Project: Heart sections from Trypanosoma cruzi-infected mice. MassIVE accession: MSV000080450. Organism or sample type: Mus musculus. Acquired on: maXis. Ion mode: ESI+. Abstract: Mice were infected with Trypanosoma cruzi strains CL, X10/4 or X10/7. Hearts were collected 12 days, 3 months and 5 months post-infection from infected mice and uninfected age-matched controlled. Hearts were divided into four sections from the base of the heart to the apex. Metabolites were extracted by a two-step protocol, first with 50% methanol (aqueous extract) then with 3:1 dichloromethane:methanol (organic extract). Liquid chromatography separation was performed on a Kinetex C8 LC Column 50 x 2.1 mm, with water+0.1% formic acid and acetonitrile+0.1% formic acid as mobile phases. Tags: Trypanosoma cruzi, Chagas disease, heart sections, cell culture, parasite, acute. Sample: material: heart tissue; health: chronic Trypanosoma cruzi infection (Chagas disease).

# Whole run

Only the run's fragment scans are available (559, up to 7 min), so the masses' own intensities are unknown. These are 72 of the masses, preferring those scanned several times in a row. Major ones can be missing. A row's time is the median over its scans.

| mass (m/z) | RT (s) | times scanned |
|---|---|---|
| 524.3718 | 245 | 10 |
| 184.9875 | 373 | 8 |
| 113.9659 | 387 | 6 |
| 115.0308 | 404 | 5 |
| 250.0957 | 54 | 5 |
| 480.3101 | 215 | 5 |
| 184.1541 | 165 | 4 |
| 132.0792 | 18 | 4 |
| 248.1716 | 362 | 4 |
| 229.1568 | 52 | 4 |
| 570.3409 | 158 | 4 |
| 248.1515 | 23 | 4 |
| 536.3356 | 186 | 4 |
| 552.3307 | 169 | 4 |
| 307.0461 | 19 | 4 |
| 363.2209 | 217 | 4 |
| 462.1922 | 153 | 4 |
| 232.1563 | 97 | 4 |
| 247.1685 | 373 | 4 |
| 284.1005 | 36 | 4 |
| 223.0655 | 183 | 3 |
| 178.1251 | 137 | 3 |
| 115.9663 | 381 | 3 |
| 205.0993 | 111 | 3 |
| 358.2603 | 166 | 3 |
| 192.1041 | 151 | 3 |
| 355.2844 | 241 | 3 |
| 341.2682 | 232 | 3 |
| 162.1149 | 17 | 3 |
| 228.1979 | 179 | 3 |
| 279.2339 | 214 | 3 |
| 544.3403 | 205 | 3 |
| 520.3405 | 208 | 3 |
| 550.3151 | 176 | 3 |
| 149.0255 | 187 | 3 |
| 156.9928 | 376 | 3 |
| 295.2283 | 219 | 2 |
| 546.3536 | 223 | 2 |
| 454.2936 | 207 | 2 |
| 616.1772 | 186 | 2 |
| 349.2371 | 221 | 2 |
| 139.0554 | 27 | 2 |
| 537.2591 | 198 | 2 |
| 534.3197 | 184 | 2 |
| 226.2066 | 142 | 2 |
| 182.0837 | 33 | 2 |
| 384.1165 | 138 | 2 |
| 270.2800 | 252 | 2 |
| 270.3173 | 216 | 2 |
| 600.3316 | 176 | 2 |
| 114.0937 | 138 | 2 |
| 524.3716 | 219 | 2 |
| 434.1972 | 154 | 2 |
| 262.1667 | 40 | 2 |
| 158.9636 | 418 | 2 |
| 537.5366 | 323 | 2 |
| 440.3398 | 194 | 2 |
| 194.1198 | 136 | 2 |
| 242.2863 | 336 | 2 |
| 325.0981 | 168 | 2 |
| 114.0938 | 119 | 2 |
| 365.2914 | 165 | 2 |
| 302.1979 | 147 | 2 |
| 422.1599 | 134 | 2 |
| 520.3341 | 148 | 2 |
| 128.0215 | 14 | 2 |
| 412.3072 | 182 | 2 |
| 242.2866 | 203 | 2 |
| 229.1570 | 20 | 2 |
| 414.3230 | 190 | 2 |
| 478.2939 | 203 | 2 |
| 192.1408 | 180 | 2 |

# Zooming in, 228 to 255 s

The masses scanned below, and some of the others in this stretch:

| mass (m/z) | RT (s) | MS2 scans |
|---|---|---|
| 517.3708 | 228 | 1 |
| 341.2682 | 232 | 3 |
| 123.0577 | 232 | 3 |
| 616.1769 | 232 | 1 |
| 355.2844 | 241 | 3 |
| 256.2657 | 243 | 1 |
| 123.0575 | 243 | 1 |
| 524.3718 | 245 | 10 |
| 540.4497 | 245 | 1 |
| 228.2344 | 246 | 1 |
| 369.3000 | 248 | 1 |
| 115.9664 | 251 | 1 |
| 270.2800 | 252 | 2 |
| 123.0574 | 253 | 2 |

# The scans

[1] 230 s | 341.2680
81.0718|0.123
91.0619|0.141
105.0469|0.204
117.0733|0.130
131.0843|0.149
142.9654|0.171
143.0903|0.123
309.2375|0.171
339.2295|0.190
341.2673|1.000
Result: Best ion formula, uncertain: C20H37O4+. This ion alone may not settle the call. Some main peaks are unassigned, so the spectrum may be mixed.

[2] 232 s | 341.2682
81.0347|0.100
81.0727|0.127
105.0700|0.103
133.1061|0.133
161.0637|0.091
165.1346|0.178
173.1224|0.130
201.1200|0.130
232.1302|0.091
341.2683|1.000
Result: Best ion formula, uncertain: C20H37O4+. This ion alone may not settle the call.

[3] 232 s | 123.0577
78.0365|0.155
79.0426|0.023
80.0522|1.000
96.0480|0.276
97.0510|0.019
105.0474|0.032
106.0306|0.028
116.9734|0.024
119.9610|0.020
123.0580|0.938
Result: Neutral losses: HCN to 96.0480, HNCO to 80.0522, CH3NO to 78.0365. Formula: undetermined. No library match.

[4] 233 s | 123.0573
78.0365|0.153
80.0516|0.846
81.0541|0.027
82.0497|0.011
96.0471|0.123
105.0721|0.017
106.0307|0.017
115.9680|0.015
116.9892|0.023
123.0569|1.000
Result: Neutral losses: HCN to 96.0471, HNCO to 80.0516, CH3NO to 78.0365. Formula: undetermined. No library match.

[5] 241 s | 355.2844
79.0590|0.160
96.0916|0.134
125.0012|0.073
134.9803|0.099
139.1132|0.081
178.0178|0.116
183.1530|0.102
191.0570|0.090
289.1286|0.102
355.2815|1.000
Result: Best ion formula, uncertain: C21H39O4+. Possibly formed in the source.

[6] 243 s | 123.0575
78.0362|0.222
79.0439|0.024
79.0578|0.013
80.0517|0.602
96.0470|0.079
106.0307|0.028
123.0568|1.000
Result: Neutral losses: HCN to 96.0470, HNCO to 80.0517, CH3NO to 78.0362. Formula: undetermined. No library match.

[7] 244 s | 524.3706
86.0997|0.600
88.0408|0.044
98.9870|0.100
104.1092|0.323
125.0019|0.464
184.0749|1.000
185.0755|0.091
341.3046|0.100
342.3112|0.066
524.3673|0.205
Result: [M+H]+ of LPC 18:0, C26H54NO7P; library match, given at the level the spectrum supports. The isomer LPC 18:0 or its isomer PC O-18:0 fits about as well. Class: lysophosphatidylcholine.
Peak assignments: 88.0408: C3H6NO2+; 341.3046: C21H41O3+; 524.3673: precursor

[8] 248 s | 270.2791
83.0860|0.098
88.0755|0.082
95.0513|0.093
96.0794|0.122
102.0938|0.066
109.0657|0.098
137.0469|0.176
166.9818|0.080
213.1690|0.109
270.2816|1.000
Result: Best ion formula, uncertain: C17H36NO+. This scan alone may not settle the call.

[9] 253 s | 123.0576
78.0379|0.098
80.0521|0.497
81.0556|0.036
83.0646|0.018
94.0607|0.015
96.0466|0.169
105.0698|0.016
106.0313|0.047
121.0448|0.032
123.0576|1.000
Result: Neutral losses: HCN to 96.0466, HNCO to 80.0521. Formula: undetermined. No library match.

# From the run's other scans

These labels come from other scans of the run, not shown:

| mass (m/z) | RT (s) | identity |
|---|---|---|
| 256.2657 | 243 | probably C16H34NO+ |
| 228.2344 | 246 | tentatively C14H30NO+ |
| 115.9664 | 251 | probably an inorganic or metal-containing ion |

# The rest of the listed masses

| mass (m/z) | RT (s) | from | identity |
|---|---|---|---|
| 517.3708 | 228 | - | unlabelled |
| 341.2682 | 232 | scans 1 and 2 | tentatively C20H37O4+ (the spectrum may be mixed) |
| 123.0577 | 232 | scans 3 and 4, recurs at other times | unlabelled (perhaps background, or a peak's tail) |
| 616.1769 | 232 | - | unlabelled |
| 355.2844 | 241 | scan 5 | tentatively C21H39O4+ |
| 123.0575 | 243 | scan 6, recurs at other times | unlabelled (perhaps background, or a peak's tail) |
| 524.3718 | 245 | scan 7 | putatively LPC 18:0 or an isomer, C26H54NO7P [M+H]+ |
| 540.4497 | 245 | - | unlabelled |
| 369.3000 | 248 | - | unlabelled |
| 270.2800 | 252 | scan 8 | tentatively C17H36NO+ |
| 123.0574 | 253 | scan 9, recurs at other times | unlabelled (perhaps background, or a peak's tail) |